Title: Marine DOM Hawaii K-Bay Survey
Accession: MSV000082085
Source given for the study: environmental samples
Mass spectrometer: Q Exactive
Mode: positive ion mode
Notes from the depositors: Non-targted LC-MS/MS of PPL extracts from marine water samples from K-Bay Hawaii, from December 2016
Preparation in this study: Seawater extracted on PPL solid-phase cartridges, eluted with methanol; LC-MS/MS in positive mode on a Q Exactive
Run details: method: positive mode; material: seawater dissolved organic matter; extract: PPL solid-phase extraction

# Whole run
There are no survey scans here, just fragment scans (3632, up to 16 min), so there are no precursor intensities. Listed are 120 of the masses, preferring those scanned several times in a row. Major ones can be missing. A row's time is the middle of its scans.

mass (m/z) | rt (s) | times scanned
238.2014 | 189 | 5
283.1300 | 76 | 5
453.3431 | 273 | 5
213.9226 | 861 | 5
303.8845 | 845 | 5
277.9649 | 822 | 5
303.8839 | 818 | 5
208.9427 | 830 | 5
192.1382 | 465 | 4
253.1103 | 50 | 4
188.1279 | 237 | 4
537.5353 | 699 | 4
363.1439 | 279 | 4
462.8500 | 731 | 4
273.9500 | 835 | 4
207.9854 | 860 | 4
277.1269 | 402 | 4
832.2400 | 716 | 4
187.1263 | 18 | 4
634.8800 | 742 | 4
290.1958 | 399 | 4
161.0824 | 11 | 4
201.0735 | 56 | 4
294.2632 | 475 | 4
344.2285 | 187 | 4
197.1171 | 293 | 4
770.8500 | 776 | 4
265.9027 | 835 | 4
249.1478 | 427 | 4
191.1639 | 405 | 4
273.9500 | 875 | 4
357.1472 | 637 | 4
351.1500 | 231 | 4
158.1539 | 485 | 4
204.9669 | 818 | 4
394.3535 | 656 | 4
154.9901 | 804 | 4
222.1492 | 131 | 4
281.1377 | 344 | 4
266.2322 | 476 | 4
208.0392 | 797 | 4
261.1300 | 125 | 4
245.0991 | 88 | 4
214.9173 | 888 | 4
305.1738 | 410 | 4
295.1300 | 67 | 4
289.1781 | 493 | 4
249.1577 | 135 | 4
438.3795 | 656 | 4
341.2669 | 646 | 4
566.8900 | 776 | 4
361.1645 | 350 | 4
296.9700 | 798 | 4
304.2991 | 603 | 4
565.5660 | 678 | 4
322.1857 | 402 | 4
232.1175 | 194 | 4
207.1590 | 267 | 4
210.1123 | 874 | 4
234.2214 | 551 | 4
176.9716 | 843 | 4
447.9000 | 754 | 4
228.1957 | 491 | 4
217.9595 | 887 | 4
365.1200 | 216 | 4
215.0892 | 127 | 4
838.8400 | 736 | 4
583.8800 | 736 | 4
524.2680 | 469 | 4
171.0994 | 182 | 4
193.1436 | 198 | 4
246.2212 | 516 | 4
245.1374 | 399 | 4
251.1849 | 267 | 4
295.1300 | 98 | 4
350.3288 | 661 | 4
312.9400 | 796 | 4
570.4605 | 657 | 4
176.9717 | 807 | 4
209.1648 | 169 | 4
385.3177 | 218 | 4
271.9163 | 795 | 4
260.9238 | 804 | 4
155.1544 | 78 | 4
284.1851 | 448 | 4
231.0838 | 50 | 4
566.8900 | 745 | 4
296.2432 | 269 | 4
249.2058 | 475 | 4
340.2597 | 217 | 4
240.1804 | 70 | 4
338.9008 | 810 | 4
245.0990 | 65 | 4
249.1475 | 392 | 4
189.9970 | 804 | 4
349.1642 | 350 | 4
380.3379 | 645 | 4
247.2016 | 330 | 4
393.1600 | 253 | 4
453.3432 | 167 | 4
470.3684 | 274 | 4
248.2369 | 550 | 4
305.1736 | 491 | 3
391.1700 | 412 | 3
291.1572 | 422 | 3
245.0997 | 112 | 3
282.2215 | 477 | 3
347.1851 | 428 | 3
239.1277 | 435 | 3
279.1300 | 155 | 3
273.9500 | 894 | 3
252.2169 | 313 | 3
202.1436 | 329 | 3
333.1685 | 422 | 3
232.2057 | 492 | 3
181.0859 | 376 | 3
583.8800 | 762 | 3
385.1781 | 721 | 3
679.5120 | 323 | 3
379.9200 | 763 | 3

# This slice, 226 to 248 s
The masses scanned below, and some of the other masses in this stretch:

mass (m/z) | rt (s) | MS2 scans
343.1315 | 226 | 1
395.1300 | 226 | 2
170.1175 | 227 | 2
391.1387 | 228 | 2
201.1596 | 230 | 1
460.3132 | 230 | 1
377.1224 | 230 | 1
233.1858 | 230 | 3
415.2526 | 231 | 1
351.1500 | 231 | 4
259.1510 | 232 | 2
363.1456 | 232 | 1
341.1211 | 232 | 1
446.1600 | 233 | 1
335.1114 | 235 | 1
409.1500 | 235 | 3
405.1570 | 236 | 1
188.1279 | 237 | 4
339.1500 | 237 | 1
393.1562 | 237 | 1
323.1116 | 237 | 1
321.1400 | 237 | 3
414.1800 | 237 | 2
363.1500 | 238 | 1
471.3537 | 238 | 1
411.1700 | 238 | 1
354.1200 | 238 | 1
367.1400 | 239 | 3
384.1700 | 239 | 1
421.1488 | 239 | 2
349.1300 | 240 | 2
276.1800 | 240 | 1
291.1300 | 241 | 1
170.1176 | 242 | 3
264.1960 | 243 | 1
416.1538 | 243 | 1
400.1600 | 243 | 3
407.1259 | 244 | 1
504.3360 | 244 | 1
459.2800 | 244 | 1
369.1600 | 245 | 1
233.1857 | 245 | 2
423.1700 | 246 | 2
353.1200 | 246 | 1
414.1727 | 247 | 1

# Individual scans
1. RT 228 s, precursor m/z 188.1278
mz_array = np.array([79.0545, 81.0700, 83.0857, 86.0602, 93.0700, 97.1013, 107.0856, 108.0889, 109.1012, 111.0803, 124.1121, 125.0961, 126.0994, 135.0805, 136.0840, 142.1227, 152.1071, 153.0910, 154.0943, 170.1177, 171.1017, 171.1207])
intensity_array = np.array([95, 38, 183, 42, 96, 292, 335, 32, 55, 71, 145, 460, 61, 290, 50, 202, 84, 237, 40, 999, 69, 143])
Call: Tentatively 9-amino-9-oxononanoic acid, NC(=O)CCCCCCCC(=O)O (C9H17NO3, [M+H]+). Likely class: Fatty Acyls.
Ranked candidates for C9H17NO3 [M+H]+:
  9-amino-9-oxononanoic acid, NC(=O)CCCCCCCC(=O)O (0.52)
  8-amino-7-oxononanoic acid, CC(N)C(=O)CCCCCC(=O)O (0.07)
  8-amino-2-methyl-8-oxooctanoic acid, CC(CCCCCC(N)=O)C(=O)O (0.05)
  not listed (0.36)
Annotated peaks:
  171.1017 = C9H15O3+ (loss of NH3)
  170.1177 = C9H16NO2+ (loss of H2O)
  153.0910 = C9H13O2+ (loss of H2O + NH3)
  152.1071 = C9H14NO+ (loss of 2 H2O)
  142.1227 = C8H16NO+ (loss of CH2O2)
  135.0805 = C9H11O+ (loss of 2 H2O + NH3)
  125.0961 = C8H13O+ (loss of CH5NO2)
  124.1121 = C8H14N+ (loss of CH2O2 + H2O)
  111.0803 = C7H11O+ (loss of C2H7NO2)
  109.1012 = C8H13+ (loss of CH5NO3)
  107.0856 = C8H11+
  97.1013 = C7H13+ (loss of C2H5NO3)
  93.0700 = C7H9+
  86.0602 = C4H8NO+
  83.0857 = C6H11+
  79.0545 = C6H7+

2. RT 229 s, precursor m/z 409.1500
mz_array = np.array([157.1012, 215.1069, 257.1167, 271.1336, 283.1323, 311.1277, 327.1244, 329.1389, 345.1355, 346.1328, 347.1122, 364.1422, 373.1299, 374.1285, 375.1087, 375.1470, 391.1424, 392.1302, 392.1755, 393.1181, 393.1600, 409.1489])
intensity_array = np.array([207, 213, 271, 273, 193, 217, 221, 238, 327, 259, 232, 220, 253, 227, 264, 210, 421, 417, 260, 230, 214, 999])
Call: The ion is C20H25O9+. This scan alone may not settle the call.
Annotated peaks:
  409.1489 = C20H25O9+ precursor
  393.1181 = C19H21O9+ (loss of CH4)
  375.1087 = C19H19O8+
  373.1299 = C20H21O7+ (loss of 2 H2O)
  347.1122 = C18H19O7+ (loss of C2H6O2)
  345.1355 = C19H21O6+ (loss of CH2O2 + H2O)
  329.1389 = C19H21O5+ (loss of CH4O4)
  327.1244 = C19H19O5+
  311.1277 = C19H19O4+
  283.1323 = C18H19O3+
  271.1336 = C17H19O3+
  257.1167 = C16H17O3+
  215.1069 = C14H15O2+
  157.1012 = C12H13+

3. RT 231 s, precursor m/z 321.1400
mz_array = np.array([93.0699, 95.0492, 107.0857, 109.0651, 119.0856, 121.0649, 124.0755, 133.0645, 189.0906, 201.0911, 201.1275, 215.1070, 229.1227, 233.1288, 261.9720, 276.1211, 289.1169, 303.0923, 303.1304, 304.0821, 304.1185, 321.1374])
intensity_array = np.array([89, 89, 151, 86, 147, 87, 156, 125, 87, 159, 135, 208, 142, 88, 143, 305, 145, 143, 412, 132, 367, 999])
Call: Precursor loses H2O to 303.1304. By mass alone: 119.0856 C9H11+, 107.0857 C8H11+, 93.0699 C7H9+.

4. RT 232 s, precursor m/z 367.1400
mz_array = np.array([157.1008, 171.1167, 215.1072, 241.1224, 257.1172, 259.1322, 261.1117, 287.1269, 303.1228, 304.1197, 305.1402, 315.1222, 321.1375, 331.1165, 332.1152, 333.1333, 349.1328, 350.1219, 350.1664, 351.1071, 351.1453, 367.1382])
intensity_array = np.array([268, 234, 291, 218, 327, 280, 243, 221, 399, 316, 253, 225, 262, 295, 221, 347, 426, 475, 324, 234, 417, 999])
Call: Likely metal adduct ion.

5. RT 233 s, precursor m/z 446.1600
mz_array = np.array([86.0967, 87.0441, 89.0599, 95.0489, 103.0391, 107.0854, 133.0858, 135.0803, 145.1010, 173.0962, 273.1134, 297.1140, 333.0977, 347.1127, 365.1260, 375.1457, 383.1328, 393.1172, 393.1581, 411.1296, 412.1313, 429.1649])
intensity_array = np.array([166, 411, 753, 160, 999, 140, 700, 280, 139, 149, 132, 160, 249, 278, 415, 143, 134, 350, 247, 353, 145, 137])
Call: By mass alone: 145.1010 C11H13+, 107.0854 C8H11+, 103.0391 C4H7O3+, 89.0599 C4H9O2+, 87.0441 C4H7O2+, 86.0967 C5H12N+. Often a marker: 89.0599 (polyethylene glycol unit), 86.0967 (leucine or isoleucine immonium); isomers are possible. Candidate ion formulas, none certain: C23H25FNO7+, score 0.12.

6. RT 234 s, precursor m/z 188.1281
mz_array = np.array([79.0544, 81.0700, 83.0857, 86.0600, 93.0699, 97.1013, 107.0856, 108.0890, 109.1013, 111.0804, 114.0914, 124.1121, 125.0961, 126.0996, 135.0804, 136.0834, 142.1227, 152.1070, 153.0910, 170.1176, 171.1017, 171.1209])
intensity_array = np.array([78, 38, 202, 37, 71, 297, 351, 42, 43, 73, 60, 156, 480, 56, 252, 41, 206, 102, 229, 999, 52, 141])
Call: Tentatively 9-amino-9-oxononanoic acid, NC(=O)CCCCCCCC(=O)O (C9H17NO3, [M+H]+). Likely class: Fatty Acyls.
Ranked candidates for C9H17NO3 [M+H]+:
  9-amino-9-oxononanoic acid, NC(=O)CCCCCCCC(=O)O (0.52)
  8-amino-7-oxononanoic acid, CC(N)C(=O)CCCCCC(=O)O (0.07)
  8-amino-2-methyl-8-oxooctanoic acid, CC(CCCCCC(N)=O)C(=O)O (0.05)
  not listed (0.36)
Annotated peaks:
  171.1017 = C9H15O3+ (loss of NH3)
  170.1176 = C9H16NO2+ (loss of H2O)
  153.0910 = C9H13O2+ (loss of H2O + NH3)
  152.1070 = C9H14NO+ (loss of 2 H2O)
  142.1227 = C8H16NO+ (loss of CH2O2)
  135.0804 = C9H11O+ (loss of 2 H2O + NH3)
  125.0961 = C8H13O+ (loss of CH5NO2)
  124.1121 = C8H14N+ (loss of CH2O2 + H2O)
  114.0914 = C6H12NO+ (loss of C3H6O2)
  111.0804 = C7H11O+ (loss of C2H7NO2)
  109.1013 = C8H13+ (loss of CH5NO3)
  107.0856 = C8H11+
  97.1013 = C7H13+ (loss of C2H5NO3)
  93.0699 = C7H9+
  83.0857 = C6H11+
  79.0544 = C6H7+

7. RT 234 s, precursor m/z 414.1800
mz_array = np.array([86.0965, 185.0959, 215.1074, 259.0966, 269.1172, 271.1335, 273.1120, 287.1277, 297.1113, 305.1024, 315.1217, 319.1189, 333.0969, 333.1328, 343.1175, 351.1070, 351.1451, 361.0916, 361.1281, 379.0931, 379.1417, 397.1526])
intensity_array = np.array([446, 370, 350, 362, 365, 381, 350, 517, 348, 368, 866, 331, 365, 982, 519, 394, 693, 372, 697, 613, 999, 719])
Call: Likely metal adduct ion.

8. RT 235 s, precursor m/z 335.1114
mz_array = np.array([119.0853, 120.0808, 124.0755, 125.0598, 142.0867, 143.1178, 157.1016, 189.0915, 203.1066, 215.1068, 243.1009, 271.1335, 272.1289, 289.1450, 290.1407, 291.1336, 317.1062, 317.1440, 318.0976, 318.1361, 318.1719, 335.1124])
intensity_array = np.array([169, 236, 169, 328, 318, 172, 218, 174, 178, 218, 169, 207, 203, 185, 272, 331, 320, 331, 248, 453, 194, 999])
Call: By mass alone: 157.1016 C12H13+, 120.0808 C8H10N+, 119.0853 C9H11+. Often a marker: 120.0808 (phenylalanine immonium); isomers are possible.

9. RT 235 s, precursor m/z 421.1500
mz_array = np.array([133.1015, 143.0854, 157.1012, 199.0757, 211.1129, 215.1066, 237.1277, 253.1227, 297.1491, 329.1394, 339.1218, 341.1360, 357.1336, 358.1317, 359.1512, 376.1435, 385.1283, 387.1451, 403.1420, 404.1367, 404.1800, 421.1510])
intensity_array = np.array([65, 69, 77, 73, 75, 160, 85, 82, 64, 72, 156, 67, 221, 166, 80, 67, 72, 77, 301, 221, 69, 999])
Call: Precursor loses H2O to 403.1420, 2 H2O to 385.1283, CH2O2 + H2O to 357.1336. By mass alone: 157.1012 C12H13+, 143.0854 C11H11+, 133.1015 C10H13+.

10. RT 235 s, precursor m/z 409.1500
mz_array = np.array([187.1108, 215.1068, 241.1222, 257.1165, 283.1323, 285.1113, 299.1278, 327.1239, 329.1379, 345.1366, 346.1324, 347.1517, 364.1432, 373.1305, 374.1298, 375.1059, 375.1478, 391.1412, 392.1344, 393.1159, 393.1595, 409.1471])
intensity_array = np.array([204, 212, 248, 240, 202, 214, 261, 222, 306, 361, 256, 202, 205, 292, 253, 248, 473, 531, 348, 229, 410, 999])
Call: Tentatively Eurycomanone, C=C1C(O)C2(O)OCC34C(CC5C(C)=CC(=O)C(O)C5(C)C23)OC(=O)C(O)C14O (C20H24O9, [M+H]+). This scan alone may not settle the call.
Ranked candidates for C20H24O9 [M+H]+:
  Eurycomanone, C=C1C(O)C2(O)OCC34C(CC5C(C)=CC(=O)C(O)C5(C)C23)OC(=O)C(O)C14O (0.52)
  not listed (0.48)
Annotated peaks:
  409.1471 = C20H25O9+ precursor
  393.1159 = C19H21O9+ (loss of CH4)
  391.1412 = C20H23O8+ (loss of H2O)
  375.1059 = C19H19O8+
  373.1305 = C20H21O7+ (loss of 2 H2O)
  329.1379 = C19H21O5+ (loss of CH4O4)
  327.1239 = C19H19O5+
  299.1278 = C18H19O4+
  285.1113 = C17H17O4+
  283.1323 = C18H19O3+
  257.1165 = C16H17O3+
  241.1222 = C16H17O2+
  215.1068 = C14H15O2+
  187.1108 = C13H15O+

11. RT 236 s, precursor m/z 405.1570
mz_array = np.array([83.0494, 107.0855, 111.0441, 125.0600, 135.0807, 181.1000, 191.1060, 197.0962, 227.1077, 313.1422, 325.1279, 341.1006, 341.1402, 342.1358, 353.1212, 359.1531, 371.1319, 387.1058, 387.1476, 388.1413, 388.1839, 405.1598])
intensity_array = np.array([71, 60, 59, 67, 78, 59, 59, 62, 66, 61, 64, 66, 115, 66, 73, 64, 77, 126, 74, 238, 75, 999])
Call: Precursor loses H2O to 387.1476, CH2O2 to 359.1531, CH2O2 + H2O to 341.1402. By mass alone: 107.0855 C8H11+.

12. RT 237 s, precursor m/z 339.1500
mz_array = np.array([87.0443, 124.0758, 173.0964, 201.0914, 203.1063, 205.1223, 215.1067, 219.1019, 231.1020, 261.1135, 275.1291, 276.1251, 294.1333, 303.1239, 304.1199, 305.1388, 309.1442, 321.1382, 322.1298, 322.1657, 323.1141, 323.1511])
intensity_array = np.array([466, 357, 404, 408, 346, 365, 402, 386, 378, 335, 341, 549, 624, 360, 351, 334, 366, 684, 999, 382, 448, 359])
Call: Probably not a sample metabolite as such: calcium adduct ion, CaC13H31O5S+.

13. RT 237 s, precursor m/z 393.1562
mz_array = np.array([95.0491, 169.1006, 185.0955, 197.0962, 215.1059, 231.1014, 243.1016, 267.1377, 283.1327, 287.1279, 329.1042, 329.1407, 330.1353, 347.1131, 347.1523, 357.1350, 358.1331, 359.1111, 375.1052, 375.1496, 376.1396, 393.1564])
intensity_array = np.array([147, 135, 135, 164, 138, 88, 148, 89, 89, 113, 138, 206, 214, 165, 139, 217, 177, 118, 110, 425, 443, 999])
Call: Tentative composition C20H25O8+. This scan alone may not settle the call.
Annotated peaks:
  393.1564 = C20H25O8+ precursor
  359.1111 = C19H19O7+
  357.1350 = C20H21O6+ (loss of 2 H2O)
  347.1131 = C18H19O7+ (loss of C2H6O)
  329.1407 = C19H21O5+ (loss of CH2O2 + H2O)
  329.1042 = C18H17O6+
  287.1279 = C17H19O4+
  283.1327 = C18H19O3+
  267.1377 = C18H19O2+
  243.1016 = C15H15O3+
  231.1014 = C14H15O3+
  215.1059 = C14H15O2+
  197.0962 = C14H13O+
  185.0955 = C13H13O+
  169.1006 = C13H13+
  95.0491 = C6H7O+

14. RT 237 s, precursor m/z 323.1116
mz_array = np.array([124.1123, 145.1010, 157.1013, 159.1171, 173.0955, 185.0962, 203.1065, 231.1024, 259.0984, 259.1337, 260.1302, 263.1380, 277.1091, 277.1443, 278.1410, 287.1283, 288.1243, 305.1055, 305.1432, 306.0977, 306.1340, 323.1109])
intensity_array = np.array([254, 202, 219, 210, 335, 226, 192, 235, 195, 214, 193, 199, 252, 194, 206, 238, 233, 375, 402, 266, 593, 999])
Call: By mass alone: 159.1171 C12H15+, 157.1013 C12H13+, 145.1010 C11H13+.

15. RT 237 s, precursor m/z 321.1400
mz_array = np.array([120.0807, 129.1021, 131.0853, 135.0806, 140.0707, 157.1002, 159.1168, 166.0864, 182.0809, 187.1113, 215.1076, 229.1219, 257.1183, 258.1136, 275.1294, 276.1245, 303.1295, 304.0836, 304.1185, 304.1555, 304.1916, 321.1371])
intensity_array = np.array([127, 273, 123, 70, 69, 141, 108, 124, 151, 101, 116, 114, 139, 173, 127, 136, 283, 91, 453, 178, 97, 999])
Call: Precursor loses H2O to 303.1295. By mass alone: 131.0853 C10H11+, 120.0807 C8H10N+. Often a marker: 120.0807 (phenylalanine immonium); isomers are possible.

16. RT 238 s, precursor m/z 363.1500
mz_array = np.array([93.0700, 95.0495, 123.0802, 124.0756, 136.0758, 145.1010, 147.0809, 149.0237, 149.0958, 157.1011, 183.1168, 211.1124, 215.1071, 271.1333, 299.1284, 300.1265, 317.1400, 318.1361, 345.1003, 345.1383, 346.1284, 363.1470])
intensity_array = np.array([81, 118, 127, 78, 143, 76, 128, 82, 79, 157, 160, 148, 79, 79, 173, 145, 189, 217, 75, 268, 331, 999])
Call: Precursor loses H2O to 345.1383. By mass alone: 157.1011 C12H13+, 145.1010 C11H13+, 93.0700 C7H9+.

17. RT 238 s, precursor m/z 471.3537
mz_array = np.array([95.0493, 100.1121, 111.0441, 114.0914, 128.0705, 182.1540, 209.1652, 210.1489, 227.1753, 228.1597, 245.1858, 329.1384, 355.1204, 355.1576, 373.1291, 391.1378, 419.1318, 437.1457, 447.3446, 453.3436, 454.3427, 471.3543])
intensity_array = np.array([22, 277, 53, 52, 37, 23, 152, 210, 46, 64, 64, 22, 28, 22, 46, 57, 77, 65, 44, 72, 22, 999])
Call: Tentative composition C24H47N4O5+.
Ranked candidates for C24H46N4O5 [M+H]+:
  NCCCCCCNC(=O)CCCCC(=O)NCCCCCCNC(=O)CCCCC(=O)O (0.38)
  NCCCCCC(=O)NCCCCCC(=O)NCCCCCC(=O)NCCCCCC(=O)O (0.06)
  not listed (0.56)
Annotated peaks:
  471.3543 = C24H47N4O5+ precursor
  453.3436 = C24H45N4O4+ (loss of H2O)
  245.1858 = C12H25N2O3+
  228.1597 = C12H22NO3+
  227.1753 = C12H23N2O2+
  210.1489 = C12H20NO2+
  209.1652 = C12H21N2O+
  182.1540 = C11H20NO+
  128.0705 = C6H10NO2+
  114.0914 = C6H12NO+
  111.0441 = C6H7O2+
  100.1121 = C6H14N+
  95.0493 = C6H7O+

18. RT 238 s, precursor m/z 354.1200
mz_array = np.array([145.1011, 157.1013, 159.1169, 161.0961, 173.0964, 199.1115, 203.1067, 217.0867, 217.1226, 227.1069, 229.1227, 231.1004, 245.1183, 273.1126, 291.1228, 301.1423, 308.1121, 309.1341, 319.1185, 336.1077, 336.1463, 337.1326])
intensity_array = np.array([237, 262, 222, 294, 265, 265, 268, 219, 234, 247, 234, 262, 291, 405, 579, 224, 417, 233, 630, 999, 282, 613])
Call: By mass alone: 159.1169 C12H15+, 157.1013 C12H13+, 145.1011 C11H13+.

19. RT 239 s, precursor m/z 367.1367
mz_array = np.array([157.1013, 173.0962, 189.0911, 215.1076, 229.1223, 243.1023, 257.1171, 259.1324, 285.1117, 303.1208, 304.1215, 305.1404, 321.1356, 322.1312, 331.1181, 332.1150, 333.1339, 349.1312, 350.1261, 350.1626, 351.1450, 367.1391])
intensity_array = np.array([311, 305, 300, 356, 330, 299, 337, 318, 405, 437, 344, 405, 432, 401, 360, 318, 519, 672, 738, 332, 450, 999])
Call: Likely formula C18H22O8 ([M+H]+, ion C18H23O8+). This scan alone may not settle the call.
Annotated peaks:
  367.1391 = C18H23O8+ precursor
  331.1181 = C18H19O6+ (loss of 2 H2O)
  321.1356 = C17H21O6+ (loss of CH2O2)
  305.1404 = C17H21O5+ (loss of CH2O3)
  303.1208 = C17H19O5+ (loss of CH2O2 + H2O)
  285.1117 = C17H17O4+
  259.1324 = C16H19O3+
  257.1171 = C16H17O3+
  243.1023 = C15H15O3+
  229.1223 = C15H17O2+
  215.1076 = C14H15O2+
  189.0911 = C12H13O2+
  173.0962 = C12H13O+
  157.1013 = C12H13+

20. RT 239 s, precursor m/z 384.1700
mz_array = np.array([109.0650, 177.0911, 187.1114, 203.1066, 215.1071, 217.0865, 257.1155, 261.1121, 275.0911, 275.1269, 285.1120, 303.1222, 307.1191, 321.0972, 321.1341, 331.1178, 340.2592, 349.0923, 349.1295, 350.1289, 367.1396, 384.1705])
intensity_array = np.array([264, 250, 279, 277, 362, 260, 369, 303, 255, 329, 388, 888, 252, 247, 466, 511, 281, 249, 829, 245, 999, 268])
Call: Probably not a sample metabolite as such: calcium adduct ion, CaC18H29N2O3Na+.

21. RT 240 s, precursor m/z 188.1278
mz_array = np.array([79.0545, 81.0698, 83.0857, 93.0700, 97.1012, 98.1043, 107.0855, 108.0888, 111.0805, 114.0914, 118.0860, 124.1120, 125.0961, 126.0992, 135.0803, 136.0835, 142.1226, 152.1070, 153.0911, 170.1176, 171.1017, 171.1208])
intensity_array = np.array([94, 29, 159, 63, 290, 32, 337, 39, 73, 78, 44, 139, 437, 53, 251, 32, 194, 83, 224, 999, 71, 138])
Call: Tentatively 9-amino-9-oxononanoic acid, NC(=O)CCCCCCCC(=O)O (C9H17NO3, [M+H]+). Likely class: Fatty Acyls.
Ranked candidates for C9H17NO3 [M+H]+:
  9-amino-9-oxononanoic acid, NC(=O)CCCCCCCC(=O)O (0.52)
  8-amino-7-oxononanoic acid, CC(N)C(=O)CCCCCC(=O)O (0.07)
  8-amino-2-methyl-8-oxooctanoic acid, CC(CCCCCC(N)=O)C(=O)O (0.05)
  not listed (0.36)
Annotated peaks:
  171.1017 = C9H15O3+ (loss of NH3)
  170.1176 = C9H16NO2+ (loss of H2O)
  153.0911 = C9H13O2+ (loss of H2O + NH3)
  152.1070 = C9H14NO+ (loss of 2 H2O)
  142.1226 = C8H16NO+ (loss of CH2O2)
  135.0803 = C9H11O+ (loss of 2 H2O + NH3)
  125.0961 = C8H13O+ (loss of CH5NO2)
  124.1120 = C8H14N+ (loss of CH2O2 + H2O)
  118.0860 = C5H12NO2+ (loss of C4H6O)
  114.0914 = C6H12NO+ (loss of C3H6O2)
  111.0805 = C7H11O+ (loss of C2H7NO2)
  107.0855 = C8H11+
  97.1012 = C7H13+ (loss of C2H5NO3)
  93.0700 = C7H9+
  83.0857 = C6H11+
  79.0545 = C6H7+

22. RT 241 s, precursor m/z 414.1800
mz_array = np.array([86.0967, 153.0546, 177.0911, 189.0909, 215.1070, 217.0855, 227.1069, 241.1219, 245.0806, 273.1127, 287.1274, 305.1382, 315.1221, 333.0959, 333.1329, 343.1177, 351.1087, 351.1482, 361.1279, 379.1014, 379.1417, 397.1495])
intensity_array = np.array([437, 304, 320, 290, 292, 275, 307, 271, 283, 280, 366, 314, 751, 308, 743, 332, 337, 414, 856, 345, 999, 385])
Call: Likely metal adduct ion.

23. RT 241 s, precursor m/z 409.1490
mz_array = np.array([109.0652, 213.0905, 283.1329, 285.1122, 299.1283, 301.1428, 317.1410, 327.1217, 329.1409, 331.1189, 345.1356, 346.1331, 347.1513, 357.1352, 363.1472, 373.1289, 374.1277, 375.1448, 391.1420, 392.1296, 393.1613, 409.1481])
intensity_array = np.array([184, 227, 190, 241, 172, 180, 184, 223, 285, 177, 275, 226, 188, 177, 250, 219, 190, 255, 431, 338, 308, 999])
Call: Likely formula C20H24O9 ([M+H]+, ion C20H25O9+). This scan alone may not settle the call.
Annotated peaks:
  409.1481 = C20H25O9+ precursor
  373.1289 = C20H21O7+ (loss of 2 H2O)
  347.1513 = C19H23O6+ (loss of CH2O3)
  345.1356 = C19H21O6+ (loss of CH2O2 + H2O)
  331.1189 = C18H19O6+ (loss of C2H6O3)
  329.1409 = C19H21O5+ (loss of CH4O4)
  327.1217 = C19H19O5+
  301.1428 = C18H21O4+
  299.1283 = C18H19O4+
  285.1122 = C17H17O4+
  283.1329 = C18H19O3+
  213.0905 = C14H13O2+
  109.0652 = C7H9O+

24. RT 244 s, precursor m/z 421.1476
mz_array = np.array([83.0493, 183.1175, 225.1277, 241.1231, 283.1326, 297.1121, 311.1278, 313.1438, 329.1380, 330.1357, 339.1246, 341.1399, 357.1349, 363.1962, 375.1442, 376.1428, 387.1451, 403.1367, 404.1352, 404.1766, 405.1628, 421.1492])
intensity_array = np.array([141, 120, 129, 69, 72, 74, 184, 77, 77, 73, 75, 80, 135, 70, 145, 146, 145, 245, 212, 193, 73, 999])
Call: Tentative composition C21H25O9+.
Annotated peaks:
  421.1492 = C21H25O9+ precursor
  403.1367 = C21H23O8+ (loss of H2O)
  375.1442 = C20H23O7+ (loss of CH2O2)
  357.1349 = C20H21O6+ (loss of CH2O2 + H2O)
  341.1399 = C20H21O5+ (loss of CH4O4)
  339.1246 = C20H19O5+
  329.1380 = C19H21O5+ (loss of C2H4O4)
  313.1438 = C19H21O4+
  311.1278 = C19H19O4+
  297.1121 = C18H17O4+
  283.1326 = C18H19O3+
  241.1231 = C16H17O2+
  225.1277 = C16H17O+
  183.1175 = C14H15+
  83.0493 = C5H7O+

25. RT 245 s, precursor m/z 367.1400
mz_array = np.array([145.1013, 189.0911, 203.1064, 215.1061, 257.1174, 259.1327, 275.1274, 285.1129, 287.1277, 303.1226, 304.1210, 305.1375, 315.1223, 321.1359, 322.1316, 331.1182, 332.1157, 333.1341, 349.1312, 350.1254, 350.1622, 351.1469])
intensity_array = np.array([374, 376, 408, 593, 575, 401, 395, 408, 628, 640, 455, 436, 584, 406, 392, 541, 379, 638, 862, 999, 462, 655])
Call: Likely metal adduct ion.

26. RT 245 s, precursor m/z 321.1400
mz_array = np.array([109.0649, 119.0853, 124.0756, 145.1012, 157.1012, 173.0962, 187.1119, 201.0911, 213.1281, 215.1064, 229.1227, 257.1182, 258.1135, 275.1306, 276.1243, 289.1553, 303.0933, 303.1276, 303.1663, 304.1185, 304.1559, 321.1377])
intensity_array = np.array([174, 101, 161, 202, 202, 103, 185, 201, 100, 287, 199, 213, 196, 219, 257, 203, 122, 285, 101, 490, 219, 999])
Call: Likely metal adduct ion.

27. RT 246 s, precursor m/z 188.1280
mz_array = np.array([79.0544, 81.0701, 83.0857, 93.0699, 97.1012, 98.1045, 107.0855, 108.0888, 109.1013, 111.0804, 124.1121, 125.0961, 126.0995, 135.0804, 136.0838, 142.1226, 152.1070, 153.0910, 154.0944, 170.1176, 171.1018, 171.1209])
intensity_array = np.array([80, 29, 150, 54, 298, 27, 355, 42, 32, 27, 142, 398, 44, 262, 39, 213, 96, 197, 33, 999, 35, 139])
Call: Tentatively 9-amino-9-oxononanoic acid, NC(=O)CCCCCCCC(=O)O (C9H17NO3, [M+H]+). Likely class: Fatty Acyls.
Ranked candidates for C9H17NO3 [M+H]+:
  9-amino-9-oxononanoic acid, NC(=O)CCCCCCCC(=O)O (0.53)
  8-amino-7-oxononanoic acid, CC(N)C(=O)CCCCCC(=O)O (0.07)
  8-amino-2-methyl-8-oxooctanoic acid, CC(CCCCCC(N)=O)C(=O)O (0.05)
  not listed (0.35)
Annotated peaks:
  170.1176 = C9H16NO2+ (loss of H2O)
  153.0910 = C9H13O2+ (loss of H2O + NH3)
  152.1070 = C9H14NO+ (loss of 2 H2O)
  142.1226 = C8H16NO+ (loss of CH2O2)
  135.0804 = C9H11O+ (loss of 2 H2O + NH3)
  125.0961 = C8H13O+ (loss of CH5NO2)
  124.1121 = C8H14N+ (loss of CH2O2 + H2O)
  107.0855 = C8H11+
  97.1012 = C7H13+ (loss of C2H5NO3)
  93.0699 = C7H9+
  83.0857 = C6H11+
  79.0544 = C6H7+

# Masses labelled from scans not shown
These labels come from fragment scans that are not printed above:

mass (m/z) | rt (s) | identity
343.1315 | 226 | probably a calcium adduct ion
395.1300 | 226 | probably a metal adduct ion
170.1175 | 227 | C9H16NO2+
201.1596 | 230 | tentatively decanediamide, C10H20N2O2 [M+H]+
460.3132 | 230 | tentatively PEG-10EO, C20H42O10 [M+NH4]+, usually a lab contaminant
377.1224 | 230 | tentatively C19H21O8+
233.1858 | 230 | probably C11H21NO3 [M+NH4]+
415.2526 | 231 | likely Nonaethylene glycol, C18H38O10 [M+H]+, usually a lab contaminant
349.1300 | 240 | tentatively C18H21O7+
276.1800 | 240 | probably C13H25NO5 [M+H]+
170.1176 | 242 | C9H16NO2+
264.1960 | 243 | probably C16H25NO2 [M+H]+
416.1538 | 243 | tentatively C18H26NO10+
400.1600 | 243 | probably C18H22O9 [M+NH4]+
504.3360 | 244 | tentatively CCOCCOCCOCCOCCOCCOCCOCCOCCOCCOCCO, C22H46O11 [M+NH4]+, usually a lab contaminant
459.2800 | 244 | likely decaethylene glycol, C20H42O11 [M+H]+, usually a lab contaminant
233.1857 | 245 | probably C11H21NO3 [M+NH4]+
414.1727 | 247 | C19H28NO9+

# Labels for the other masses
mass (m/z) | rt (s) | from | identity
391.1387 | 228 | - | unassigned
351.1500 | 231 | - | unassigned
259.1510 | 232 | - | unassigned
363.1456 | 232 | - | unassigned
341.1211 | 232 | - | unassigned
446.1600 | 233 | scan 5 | unassigned
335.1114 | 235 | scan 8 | unassigned
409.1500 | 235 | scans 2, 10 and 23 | tentatively Eurycomanone, C20H24O9 [M+H]+
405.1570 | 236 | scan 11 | unassigned
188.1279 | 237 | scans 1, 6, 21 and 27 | tentatively 9-amino-9-oxononanoic acid, C9H17NO3 [M+H]+
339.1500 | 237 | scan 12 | probably a calcium adduct ion
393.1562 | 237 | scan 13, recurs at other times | tentatively C20H25O8+ (perhaps background, or a peak's tail)
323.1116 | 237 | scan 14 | unassigned
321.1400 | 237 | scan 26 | probably a metal adduct ion
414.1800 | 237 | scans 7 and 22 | probably a metal adduct ion
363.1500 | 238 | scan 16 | unassigned
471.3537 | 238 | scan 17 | tentatively C24H47N4O5+
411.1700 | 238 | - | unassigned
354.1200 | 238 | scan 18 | unassigned
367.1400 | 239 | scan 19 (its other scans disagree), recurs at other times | probably C18H22O8 [M+H]+ (perhaps background, or a peak's tail)
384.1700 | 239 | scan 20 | probably a calcium adduct ion
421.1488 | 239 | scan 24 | tentatively C21H25O9+
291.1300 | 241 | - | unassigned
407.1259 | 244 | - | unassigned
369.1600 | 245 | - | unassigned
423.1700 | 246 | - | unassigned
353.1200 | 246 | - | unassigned